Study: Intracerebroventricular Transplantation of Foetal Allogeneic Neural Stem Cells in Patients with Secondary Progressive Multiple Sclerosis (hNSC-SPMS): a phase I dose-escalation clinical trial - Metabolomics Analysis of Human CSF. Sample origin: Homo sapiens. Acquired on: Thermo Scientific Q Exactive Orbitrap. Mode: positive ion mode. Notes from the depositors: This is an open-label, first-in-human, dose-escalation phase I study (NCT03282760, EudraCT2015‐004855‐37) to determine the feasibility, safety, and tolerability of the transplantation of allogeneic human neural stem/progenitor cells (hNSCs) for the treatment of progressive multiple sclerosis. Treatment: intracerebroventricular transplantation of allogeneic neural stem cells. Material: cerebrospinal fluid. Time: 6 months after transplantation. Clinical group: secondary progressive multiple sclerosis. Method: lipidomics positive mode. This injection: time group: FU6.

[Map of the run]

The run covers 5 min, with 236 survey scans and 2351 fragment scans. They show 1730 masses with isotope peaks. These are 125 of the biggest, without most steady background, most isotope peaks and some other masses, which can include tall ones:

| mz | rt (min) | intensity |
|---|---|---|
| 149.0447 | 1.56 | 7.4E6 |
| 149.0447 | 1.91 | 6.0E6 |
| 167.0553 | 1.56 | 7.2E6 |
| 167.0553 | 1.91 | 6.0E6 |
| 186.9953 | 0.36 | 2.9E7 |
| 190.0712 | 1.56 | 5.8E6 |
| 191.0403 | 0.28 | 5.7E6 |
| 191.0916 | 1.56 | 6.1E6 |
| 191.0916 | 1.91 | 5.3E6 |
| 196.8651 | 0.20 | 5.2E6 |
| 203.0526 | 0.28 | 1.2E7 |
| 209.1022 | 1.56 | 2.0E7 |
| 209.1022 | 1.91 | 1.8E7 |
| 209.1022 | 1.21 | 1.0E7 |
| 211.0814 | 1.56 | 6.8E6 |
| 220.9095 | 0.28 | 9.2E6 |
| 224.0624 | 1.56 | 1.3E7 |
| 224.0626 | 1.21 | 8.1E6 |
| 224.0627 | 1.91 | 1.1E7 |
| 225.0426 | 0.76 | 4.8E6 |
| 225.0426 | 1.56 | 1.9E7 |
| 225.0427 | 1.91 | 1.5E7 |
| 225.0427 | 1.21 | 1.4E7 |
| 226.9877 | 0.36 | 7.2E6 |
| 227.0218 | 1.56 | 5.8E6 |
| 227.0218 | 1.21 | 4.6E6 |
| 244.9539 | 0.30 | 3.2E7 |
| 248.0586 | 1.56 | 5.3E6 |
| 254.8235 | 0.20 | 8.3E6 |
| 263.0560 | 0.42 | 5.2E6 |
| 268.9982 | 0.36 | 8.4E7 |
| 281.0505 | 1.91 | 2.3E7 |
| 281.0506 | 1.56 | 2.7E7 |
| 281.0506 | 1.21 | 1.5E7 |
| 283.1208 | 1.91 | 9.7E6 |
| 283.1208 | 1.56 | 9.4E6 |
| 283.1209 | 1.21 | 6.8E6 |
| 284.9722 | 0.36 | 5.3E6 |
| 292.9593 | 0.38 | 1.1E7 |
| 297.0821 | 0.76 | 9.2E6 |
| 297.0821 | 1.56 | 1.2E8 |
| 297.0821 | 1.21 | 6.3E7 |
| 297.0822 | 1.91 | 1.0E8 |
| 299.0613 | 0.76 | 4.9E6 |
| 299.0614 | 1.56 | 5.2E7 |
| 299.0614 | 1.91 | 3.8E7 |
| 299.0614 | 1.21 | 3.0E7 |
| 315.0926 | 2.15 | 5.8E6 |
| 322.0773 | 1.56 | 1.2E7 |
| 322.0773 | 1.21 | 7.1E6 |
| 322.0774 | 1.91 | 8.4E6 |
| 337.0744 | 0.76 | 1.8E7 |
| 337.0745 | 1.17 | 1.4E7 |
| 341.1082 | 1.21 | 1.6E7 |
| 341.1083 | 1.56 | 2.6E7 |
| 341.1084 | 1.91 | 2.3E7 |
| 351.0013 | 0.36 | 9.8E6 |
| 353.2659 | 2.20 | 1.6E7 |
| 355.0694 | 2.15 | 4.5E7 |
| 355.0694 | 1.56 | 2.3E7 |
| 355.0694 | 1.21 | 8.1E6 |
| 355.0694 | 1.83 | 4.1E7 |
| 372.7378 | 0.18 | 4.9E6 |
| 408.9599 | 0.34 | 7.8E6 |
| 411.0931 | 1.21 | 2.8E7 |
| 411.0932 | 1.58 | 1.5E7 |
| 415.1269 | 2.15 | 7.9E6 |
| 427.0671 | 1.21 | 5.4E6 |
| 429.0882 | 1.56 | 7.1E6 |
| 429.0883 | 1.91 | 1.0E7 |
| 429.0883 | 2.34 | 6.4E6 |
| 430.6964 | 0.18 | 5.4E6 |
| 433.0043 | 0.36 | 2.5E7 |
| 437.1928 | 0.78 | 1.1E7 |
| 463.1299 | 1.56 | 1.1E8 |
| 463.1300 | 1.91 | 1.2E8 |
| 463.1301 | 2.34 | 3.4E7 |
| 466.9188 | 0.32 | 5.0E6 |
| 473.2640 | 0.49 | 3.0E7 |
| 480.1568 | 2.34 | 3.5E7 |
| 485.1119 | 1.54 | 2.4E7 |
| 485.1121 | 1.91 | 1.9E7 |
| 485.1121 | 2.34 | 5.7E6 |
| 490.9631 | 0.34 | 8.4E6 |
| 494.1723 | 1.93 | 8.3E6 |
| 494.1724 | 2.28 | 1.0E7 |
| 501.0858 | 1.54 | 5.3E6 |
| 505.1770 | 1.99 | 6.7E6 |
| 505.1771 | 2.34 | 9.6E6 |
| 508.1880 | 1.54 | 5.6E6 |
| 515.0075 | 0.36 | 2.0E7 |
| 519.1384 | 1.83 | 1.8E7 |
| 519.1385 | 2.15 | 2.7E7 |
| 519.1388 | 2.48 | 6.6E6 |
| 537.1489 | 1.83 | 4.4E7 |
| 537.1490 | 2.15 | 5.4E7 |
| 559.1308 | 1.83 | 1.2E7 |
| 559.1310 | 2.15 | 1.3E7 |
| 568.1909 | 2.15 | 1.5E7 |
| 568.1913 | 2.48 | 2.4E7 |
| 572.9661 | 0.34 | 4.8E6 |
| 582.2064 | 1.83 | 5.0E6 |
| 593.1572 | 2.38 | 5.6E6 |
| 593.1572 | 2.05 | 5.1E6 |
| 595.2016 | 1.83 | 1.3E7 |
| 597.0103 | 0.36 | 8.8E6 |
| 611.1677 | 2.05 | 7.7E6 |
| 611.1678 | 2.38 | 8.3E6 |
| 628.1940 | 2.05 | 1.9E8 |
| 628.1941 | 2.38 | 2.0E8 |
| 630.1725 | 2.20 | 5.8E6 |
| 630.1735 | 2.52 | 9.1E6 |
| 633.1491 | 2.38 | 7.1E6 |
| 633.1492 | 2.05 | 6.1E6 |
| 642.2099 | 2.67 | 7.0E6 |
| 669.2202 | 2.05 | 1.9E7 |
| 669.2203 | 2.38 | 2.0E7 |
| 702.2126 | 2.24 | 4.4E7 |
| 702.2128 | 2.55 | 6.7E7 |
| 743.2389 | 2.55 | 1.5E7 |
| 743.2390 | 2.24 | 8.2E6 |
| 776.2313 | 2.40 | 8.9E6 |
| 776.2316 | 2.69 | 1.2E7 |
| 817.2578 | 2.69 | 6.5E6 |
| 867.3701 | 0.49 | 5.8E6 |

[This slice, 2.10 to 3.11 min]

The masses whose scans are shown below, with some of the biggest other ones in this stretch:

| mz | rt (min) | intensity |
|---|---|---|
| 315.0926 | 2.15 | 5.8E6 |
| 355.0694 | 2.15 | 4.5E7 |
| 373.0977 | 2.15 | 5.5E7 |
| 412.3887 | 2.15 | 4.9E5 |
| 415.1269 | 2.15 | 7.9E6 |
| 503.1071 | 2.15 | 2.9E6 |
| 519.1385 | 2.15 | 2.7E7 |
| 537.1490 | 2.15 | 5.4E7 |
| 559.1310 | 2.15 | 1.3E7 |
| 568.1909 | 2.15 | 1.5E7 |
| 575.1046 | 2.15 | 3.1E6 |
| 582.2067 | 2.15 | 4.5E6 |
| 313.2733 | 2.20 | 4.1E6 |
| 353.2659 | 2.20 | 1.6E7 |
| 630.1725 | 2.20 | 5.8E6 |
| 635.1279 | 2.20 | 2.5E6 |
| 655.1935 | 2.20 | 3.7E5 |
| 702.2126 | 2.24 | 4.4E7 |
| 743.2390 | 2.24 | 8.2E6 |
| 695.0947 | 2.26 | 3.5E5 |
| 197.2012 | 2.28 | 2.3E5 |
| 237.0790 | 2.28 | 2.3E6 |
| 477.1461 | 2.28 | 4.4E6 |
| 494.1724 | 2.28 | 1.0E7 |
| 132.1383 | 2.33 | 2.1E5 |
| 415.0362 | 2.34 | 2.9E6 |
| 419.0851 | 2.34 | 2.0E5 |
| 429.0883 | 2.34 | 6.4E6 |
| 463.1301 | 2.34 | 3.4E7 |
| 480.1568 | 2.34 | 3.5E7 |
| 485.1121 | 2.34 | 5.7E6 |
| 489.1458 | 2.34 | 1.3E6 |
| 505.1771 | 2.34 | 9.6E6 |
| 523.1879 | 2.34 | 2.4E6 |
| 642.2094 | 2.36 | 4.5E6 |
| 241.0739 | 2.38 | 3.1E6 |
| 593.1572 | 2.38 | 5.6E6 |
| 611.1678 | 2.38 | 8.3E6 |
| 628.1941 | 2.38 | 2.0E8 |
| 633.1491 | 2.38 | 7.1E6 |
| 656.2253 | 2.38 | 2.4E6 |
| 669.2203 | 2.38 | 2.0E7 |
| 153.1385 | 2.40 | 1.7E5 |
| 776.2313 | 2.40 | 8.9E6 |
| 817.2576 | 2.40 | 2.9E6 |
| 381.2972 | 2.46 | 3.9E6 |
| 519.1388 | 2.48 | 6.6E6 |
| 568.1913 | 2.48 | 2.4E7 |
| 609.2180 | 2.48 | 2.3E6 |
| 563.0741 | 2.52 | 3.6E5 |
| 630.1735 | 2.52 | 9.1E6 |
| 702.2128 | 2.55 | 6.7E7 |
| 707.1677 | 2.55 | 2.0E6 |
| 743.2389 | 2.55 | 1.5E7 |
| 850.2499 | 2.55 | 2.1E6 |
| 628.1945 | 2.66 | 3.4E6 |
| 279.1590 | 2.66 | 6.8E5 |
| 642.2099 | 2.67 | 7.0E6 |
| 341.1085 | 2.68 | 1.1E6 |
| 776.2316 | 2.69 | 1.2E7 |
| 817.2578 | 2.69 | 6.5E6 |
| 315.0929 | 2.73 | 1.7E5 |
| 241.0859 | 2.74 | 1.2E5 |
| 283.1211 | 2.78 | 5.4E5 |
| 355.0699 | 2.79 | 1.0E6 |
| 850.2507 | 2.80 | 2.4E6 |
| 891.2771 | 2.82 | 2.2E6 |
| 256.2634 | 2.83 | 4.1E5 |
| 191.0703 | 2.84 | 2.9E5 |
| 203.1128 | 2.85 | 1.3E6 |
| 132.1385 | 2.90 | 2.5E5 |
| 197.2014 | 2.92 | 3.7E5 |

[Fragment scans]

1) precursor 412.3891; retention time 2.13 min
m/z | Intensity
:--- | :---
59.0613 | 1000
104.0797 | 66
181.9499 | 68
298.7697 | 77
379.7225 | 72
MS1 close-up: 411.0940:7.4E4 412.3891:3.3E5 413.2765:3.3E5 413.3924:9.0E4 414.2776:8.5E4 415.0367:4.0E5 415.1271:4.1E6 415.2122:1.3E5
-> Candidate ion formulas, none certain: C24H50N3O2+, score 0.24.

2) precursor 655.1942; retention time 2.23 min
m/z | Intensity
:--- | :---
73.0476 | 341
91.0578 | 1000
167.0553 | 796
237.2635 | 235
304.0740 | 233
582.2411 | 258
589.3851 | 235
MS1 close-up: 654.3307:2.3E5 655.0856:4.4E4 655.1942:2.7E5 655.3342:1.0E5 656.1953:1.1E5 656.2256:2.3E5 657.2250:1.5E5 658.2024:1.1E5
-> Likely siloxane background ion. Estimated probability 0.95.

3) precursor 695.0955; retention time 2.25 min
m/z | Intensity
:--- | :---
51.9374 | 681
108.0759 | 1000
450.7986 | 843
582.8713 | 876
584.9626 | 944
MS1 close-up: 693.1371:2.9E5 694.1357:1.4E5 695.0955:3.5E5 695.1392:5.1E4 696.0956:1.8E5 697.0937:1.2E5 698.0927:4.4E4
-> Likely inorganic or metal-containing ion. Estimated probability 0.65.

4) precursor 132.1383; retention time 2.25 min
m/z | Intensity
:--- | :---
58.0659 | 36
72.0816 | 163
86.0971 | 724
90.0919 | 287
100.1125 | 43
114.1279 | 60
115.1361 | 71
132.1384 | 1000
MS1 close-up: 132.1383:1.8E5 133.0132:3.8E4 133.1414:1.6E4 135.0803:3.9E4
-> The ion is C7H18NO+. Estimated probability 1.00. Likely class: Organonitrogen compounds.
Assigned peaks:
  58.0659: C3H8N+ loss of C4H10O
  72.0816: C4H10N+ loss of C3H8O
  86.0971: C5H12N+ loss of C2H6O
  90.0919: C4H12NO+ loss of C3H6
  100.1125: C6H14N+ loss of CH4O
  114.1279: C7H16N+ loss of H2O
  132.1384: C7H18NO+ (precursor)

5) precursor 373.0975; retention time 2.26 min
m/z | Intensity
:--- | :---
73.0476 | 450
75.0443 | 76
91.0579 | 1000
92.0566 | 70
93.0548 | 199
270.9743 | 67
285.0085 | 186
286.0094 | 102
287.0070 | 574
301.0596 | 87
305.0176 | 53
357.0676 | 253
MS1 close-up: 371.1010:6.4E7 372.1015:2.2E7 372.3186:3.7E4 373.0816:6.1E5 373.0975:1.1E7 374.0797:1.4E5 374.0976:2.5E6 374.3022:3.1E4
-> Likely siloxane background ion. Estimated probability 0.95.

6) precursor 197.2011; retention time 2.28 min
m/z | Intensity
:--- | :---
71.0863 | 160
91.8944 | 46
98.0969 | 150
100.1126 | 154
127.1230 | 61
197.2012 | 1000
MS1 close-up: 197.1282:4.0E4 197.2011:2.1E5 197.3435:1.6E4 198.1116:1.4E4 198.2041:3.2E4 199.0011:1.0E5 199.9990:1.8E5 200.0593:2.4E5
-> The ion is C12H25N2+. Estimated probability 0.99.
Assigned peaks:
  71.0863: C5H11+
  98.0969: C6H12N+ loss of C6H13N
  100.1126: C6H14N+ loss of C6H11N
  127.1230: C7H15N2+ loss of C5H10
  197.2012: C12H25N2+ (precursor)

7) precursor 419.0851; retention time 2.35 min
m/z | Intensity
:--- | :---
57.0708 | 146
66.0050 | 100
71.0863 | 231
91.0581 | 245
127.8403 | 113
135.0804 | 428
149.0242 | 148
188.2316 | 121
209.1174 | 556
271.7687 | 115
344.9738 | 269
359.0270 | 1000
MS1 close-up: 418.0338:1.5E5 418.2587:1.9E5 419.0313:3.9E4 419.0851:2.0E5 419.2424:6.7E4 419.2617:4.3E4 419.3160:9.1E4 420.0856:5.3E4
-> Candidate ion formulas, none certain: C12H20N4NaO9S+, score 0.33; C18H19N4O4S2+, score 0.21. The spectrum may be mixed.

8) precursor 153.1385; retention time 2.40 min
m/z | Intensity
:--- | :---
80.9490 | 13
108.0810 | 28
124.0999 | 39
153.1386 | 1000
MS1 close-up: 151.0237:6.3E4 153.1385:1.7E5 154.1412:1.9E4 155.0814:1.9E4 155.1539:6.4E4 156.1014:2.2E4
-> The ion is C9H17N2+. Estimated probability 0.98.
Assigned peaks:
  108.0810: C7H10N+ loss of C2H7N
  153.1386: C9H17N2+ (precursor)

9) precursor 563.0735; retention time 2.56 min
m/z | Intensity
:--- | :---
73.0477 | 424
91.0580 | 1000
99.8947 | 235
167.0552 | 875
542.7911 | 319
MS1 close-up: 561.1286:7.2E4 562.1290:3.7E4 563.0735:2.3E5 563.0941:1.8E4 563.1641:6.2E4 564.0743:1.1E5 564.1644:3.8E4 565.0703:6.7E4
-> Likely siloxane background ion. This scan alone may not settle the call. Estimated probability 0.93.

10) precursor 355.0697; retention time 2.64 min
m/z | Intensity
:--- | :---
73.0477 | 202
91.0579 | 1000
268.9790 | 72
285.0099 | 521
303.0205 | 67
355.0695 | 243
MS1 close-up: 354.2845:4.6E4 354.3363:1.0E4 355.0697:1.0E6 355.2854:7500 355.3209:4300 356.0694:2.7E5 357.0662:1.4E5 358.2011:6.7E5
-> Likely siloxane background ion. Estimated probability 0.95.

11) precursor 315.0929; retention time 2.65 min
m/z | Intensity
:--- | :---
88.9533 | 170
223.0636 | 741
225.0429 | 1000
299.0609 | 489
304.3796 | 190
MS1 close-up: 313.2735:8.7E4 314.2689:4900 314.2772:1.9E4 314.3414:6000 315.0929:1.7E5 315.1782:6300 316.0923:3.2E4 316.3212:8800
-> Likely siloxane background ion. Estimated probability 0.95.

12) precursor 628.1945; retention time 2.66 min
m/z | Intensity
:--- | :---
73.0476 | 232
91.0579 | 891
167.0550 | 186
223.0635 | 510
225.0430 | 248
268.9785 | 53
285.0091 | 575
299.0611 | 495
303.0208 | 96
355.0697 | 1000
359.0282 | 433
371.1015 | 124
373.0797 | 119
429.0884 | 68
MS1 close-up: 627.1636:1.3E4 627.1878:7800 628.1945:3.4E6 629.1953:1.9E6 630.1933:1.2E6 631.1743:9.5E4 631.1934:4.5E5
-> Likely siloxane background ion. Estimated probability 0.95.

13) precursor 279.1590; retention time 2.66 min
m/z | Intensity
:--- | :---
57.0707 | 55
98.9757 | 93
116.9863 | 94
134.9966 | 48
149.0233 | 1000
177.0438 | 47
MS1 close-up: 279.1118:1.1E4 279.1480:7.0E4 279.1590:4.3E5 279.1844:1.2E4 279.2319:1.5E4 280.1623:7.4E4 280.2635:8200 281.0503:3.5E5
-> Tentatively MEHP, CCCCC(CC)COC(=O)c1ccccc1C(=O)O (C16H22O4, [M+H]+). Estimated probability 0.55.
Assigned peaks:
  57.0707: C4H9+
  149.0233: C8H5O3+
Candidates for C16H22O4 [M+H]+, with the chance of each:
  MEHP, CCCCC(CC)COC(=O)c1ccccc1C(=O)O: 55%
  Dibutyl phthalate, CCCCOC(=O)c1ccccc1C(=O)OCCCC: 8%
  Octyl hydrogen phthalate, CCCCCCCCOC(=O)c1ccccc1C(=O)O: 6%
  Diisobutyl phthalate, CC(C)COC(=O)c1ccccc1C(=O)OCC(C)C: 4%
  not listed: 27%

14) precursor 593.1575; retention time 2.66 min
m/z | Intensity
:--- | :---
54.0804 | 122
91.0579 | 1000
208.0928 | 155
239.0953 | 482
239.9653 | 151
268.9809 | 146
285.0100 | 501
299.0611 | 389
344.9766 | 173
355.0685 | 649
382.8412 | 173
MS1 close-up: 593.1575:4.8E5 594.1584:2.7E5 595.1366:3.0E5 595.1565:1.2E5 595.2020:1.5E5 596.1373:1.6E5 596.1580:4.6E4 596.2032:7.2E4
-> Likely siloxane background ion. Estimated probability 0.95.

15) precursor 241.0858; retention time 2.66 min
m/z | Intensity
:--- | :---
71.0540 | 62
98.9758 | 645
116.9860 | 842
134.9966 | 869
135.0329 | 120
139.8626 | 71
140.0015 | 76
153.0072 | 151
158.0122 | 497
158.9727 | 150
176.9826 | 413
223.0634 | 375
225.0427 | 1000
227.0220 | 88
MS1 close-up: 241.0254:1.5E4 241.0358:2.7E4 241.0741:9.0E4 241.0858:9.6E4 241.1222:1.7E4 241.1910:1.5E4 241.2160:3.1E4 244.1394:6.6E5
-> Reads as calcium adduct ion (CaC9H17N2O3+). Estimated probability 0.76. The spectrum may be mixed.

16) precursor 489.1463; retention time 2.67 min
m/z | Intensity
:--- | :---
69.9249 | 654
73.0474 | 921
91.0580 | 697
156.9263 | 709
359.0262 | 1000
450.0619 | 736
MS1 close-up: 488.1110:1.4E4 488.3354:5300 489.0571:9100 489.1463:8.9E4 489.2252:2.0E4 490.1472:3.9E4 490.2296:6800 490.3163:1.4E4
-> Likely siloxane background ion. This scan alone may not settle the call. Estimated probability 0.93.

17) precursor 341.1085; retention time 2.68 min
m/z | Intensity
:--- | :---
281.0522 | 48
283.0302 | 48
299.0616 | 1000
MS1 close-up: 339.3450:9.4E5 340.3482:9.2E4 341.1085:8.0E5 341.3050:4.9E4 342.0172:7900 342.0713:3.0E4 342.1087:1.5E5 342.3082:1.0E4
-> Likely siloxane background ion. Estimated probability 0.95.

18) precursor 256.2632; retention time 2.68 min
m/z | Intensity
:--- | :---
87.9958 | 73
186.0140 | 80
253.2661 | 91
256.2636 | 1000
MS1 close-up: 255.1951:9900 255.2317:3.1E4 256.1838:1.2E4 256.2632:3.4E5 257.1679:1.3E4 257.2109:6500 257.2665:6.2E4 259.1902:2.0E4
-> Tentative composition C16H34NO+.

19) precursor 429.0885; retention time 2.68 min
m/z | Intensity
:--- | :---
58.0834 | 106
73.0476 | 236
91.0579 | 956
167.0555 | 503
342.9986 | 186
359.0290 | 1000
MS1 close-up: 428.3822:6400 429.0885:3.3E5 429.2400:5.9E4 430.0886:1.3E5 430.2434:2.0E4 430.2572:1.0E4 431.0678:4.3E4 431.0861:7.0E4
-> Likely siloxane background ion. Estimated probability 0.95.

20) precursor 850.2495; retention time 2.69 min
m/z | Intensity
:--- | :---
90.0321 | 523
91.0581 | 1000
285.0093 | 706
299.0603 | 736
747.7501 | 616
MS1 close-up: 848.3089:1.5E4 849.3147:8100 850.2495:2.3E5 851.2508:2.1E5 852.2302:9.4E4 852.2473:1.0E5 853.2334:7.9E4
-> Likely siloxane background ion. This scan alone may not settle the call. Estimated probability 0.93.

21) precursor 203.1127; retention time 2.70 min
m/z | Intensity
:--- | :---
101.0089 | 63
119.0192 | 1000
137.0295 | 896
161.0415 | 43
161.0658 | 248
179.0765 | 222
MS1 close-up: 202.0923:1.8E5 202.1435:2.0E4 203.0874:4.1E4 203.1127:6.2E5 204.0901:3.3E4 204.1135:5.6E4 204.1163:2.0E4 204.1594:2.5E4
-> Reads as magnesium adduct ion (MgC8H19O4+). Estimated probability 0.80.

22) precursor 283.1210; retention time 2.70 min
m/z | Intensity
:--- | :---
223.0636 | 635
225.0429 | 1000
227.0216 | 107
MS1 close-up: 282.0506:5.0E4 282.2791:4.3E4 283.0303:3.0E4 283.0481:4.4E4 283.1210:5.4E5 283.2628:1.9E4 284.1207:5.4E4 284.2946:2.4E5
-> Likely siloxane background ion. Estimated probability 0.95.

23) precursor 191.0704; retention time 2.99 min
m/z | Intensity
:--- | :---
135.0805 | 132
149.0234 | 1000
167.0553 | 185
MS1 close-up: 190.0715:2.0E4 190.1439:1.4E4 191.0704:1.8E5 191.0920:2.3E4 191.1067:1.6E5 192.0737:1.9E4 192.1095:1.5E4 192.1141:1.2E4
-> The ion is C11H11O3+. Estimated probability 0.99.
Assigned peaks:
  135.0805: C9H11O+ loss of C2O2
  149.0234: C8H5O3+ loss of C3H6
Candidates for C11H12O4 [M+H-H2O]+, with the chance of each:
  2-propoxycarbonylbenzoic acid, CCCOC(=O)c1ccccc1C(=O)O: 40%
  not listed: 60%

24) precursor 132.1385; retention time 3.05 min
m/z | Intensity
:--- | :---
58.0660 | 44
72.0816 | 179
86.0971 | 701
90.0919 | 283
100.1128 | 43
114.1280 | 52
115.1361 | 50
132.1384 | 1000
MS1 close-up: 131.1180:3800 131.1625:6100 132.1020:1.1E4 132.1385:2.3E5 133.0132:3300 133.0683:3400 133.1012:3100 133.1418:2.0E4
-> The ion is C7H18NO+. Estimated probability 1.00. Likely class: Organonitrogen compounds.
Assigned peaks:
  58.0660: C3H8N+ loss of C4H10O
  72.0816: C4H10N+ loss of C3H8O
  86.0971: C5H12N+ loss of C2H6O
  90.0919: C4H12NO+ loss of C3H6
  100.1128: C6H14N+ loss of CH4O
  114.1280: C7H16N+ loss of H2O
  132.1384: C7H18NO+ (precursor)

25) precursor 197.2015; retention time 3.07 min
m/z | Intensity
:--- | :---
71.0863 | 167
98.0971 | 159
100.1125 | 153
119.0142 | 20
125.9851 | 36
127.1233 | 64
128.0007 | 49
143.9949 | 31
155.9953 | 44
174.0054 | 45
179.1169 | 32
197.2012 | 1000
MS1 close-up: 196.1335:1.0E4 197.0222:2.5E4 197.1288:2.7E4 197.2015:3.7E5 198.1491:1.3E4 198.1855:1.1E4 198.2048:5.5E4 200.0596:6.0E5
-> The ion is C12H25N2+. Estimated probability 0.99.
Assigned peaks:
  71.0863: C5H11+
  98.0971: C6H12N+ loss of C6H13N
  100.1125: C6H14N+ loss of C6H11N
  127.1233: C7H15N2+ loss of C5H10
  197.2012: C12H25N2+ (precursor)

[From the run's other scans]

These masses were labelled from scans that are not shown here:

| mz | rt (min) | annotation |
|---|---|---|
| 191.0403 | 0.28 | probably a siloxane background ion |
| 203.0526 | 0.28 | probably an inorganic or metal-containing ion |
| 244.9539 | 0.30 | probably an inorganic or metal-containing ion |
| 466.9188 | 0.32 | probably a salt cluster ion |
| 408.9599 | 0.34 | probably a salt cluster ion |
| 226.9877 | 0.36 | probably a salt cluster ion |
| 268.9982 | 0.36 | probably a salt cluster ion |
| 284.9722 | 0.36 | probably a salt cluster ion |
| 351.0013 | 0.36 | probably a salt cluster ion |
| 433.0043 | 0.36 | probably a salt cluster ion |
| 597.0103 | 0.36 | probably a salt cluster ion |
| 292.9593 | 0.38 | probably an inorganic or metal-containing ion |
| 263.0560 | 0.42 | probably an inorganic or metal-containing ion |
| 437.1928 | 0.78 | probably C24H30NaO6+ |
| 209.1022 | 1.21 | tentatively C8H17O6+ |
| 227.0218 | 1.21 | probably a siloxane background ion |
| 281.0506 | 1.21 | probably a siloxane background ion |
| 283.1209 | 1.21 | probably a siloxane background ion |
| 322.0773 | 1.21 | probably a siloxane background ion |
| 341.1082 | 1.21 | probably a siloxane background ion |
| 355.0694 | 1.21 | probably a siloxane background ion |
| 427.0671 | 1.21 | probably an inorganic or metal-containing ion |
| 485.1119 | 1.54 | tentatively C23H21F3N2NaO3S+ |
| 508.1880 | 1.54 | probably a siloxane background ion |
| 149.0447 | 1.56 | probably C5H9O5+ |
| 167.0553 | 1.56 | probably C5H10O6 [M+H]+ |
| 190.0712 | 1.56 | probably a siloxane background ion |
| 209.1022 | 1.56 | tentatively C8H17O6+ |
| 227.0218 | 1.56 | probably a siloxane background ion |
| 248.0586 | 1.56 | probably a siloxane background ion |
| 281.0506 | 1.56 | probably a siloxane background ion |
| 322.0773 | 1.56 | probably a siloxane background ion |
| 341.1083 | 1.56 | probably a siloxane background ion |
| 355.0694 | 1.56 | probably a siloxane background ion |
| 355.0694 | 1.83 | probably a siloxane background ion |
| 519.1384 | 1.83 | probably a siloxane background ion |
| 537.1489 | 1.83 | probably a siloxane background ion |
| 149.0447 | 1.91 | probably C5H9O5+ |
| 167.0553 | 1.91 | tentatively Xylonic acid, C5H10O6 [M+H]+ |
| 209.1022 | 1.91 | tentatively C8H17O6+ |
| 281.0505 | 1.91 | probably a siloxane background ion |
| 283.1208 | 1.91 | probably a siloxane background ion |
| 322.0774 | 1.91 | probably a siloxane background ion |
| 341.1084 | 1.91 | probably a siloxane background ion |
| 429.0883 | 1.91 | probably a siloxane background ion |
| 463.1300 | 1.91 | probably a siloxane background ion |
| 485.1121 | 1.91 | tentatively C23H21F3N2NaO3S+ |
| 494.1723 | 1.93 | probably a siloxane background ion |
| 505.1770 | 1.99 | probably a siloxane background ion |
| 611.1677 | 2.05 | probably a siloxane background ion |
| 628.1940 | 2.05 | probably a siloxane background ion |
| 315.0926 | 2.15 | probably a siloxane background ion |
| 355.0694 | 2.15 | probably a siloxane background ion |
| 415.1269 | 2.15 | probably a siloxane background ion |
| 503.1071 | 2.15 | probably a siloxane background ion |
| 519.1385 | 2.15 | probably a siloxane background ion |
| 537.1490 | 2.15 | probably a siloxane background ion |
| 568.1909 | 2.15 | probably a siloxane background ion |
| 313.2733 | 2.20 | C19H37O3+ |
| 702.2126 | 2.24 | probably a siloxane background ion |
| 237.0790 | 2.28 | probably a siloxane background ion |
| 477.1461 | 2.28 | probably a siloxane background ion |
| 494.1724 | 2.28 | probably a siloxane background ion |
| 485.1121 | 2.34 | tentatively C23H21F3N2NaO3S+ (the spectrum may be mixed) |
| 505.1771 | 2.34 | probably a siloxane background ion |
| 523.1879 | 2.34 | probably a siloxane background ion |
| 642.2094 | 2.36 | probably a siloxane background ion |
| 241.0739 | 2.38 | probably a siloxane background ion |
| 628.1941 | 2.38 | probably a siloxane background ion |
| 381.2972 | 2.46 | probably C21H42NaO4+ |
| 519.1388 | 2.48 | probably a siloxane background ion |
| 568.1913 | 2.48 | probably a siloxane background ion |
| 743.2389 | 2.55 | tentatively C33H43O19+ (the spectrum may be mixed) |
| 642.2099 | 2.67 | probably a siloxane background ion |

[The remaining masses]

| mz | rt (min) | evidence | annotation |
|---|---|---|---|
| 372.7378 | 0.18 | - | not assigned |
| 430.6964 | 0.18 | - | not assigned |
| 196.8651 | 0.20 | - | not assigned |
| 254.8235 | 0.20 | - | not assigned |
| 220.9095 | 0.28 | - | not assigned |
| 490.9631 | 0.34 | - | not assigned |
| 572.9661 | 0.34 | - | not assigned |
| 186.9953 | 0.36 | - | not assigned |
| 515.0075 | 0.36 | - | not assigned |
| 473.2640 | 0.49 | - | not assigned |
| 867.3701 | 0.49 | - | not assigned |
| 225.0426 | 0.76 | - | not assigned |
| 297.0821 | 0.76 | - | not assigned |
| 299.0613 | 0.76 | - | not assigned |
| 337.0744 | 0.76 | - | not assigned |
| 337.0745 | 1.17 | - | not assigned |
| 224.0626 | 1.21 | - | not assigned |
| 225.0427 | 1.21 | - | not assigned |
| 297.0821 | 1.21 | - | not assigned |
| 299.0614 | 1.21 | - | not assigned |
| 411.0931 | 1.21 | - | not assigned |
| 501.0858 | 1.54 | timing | probably [M+K]+ of the molecule that gives 485.1119 (tentatively C23H21F3N2O3S) |
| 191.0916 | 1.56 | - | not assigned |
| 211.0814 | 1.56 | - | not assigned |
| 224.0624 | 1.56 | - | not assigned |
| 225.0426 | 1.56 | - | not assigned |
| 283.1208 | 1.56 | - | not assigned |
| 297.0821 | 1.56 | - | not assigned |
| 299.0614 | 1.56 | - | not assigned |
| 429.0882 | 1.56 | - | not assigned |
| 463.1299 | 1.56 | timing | probably [M+H]+ of the molecule that gives 485.1119 (tentatively C23H21F3N2O3S) |
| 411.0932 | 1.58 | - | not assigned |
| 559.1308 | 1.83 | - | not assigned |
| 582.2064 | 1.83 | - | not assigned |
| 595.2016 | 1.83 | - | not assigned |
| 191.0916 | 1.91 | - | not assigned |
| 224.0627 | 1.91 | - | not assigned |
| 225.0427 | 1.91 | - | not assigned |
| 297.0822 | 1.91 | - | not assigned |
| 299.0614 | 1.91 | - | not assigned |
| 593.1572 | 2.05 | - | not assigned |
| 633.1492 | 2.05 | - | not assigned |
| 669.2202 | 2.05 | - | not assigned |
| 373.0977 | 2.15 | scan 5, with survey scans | probably an isotope peak of 371.1008 |
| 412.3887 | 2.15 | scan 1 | not assigned |
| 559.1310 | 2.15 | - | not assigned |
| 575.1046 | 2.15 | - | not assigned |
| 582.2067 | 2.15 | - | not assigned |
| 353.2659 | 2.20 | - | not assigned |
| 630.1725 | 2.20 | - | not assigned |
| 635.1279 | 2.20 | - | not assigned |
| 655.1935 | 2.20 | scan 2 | probably a siloxane background ion |
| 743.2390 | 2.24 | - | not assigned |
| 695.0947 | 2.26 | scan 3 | probably an inorganic or metal-containing ion |
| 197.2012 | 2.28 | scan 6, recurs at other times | C12H25N2+ (perhaps background, or a peak's tail) |
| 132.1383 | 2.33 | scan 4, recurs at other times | C7H18NO+ (perhaps background, or a peak's tail) |
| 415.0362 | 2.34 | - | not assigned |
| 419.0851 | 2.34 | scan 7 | not assigned |
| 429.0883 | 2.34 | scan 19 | probably a siloxane background ion |
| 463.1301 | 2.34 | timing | probably [M+H]+ of the molecule that gives 485.1121 (tentatively C23H21F3N2O3S) |
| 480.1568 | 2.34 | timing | probably [M+NH4]+ of the molecule that gives 485.1121 (tentatively C23H21F3N2O3S) |
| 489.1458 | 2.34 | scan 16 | probably a siloxane background ion |
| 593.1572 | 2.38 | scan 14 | probably a siloxane background ion |
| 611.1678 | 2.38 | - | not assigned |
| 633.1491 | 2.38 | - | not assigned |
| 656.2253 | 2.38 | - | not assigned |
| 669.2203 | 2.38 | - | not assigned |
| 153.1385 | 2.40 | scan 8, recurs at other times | C9H17N2+ (perhaps background, or a peak's tail) |
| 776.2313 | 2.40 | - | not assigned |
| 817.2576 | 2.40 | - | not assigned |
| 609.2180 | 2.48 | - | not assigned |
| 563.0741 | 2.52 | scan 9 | probably a siloxane background ion |
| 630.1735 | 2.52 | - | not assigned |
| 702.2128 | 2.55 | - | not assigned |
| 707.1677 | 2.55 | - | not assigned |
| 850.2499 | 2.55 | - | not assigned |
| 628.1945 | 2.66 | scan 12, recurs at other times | probably a siloxane background ion (perhaps background, or a peak's tail) |
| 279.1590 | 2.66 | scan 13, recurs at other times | tentatively MEHP, C16H22O4 [M+H]+, usually a lab contaminant (perhaps background, or a peak's tail) |
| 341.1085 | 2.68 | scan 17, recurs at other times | probably a siloxane background ion (perhaps background, or a peak's tail) |
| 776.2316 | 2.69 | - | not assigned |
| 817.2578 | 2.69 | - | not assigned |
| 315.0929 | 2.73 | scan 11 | probably a siloxane background ion |
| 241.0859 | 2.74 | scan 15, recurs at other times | probably a calcium adduct ion (perhaps background, or a peak's tail) |
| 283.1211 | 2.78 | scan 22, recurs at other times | probably a siloxane background ion (perhaps background, or a peak's tail) |
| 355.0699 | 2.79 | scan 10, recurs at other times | probably a siloxane background ion (perhaps background, or a peak's tail) |
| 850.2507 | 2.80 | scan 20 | probably a siloxane background ion |
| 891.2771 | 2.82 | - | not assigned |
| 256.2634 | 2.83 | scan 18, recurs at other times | tentatively C16H34NO+ (perhaps background, or a peak's tail) |
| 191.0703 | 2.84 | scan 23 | C11H11O3+ |
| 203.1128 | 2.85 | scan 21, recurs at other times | probably a magnesium adduct ion (perhaps background, or a peak's tail) |
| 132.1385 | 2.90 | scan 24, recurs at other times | C7H18NO+ (perhaps background, or a peak's tail) |
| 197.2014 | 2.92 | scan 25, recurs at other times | C12H25N2+ (perhaps background, or a peak's tail) |

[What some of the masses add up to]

- At 1.54 min, 3 masses probably come from one molecule, C23H21F3N2O3S: 485.1119 [M+Na]+, 463.1299 [M+H]+ and 501.0858 [M+K]+.
- At 2.34 min, 3 masses probably come from one molecule, C23H21F3N2O3S: 485.1121 [M+Na]+, 463.1301 [M+H]+ and 480.1568 [M+NH4]+.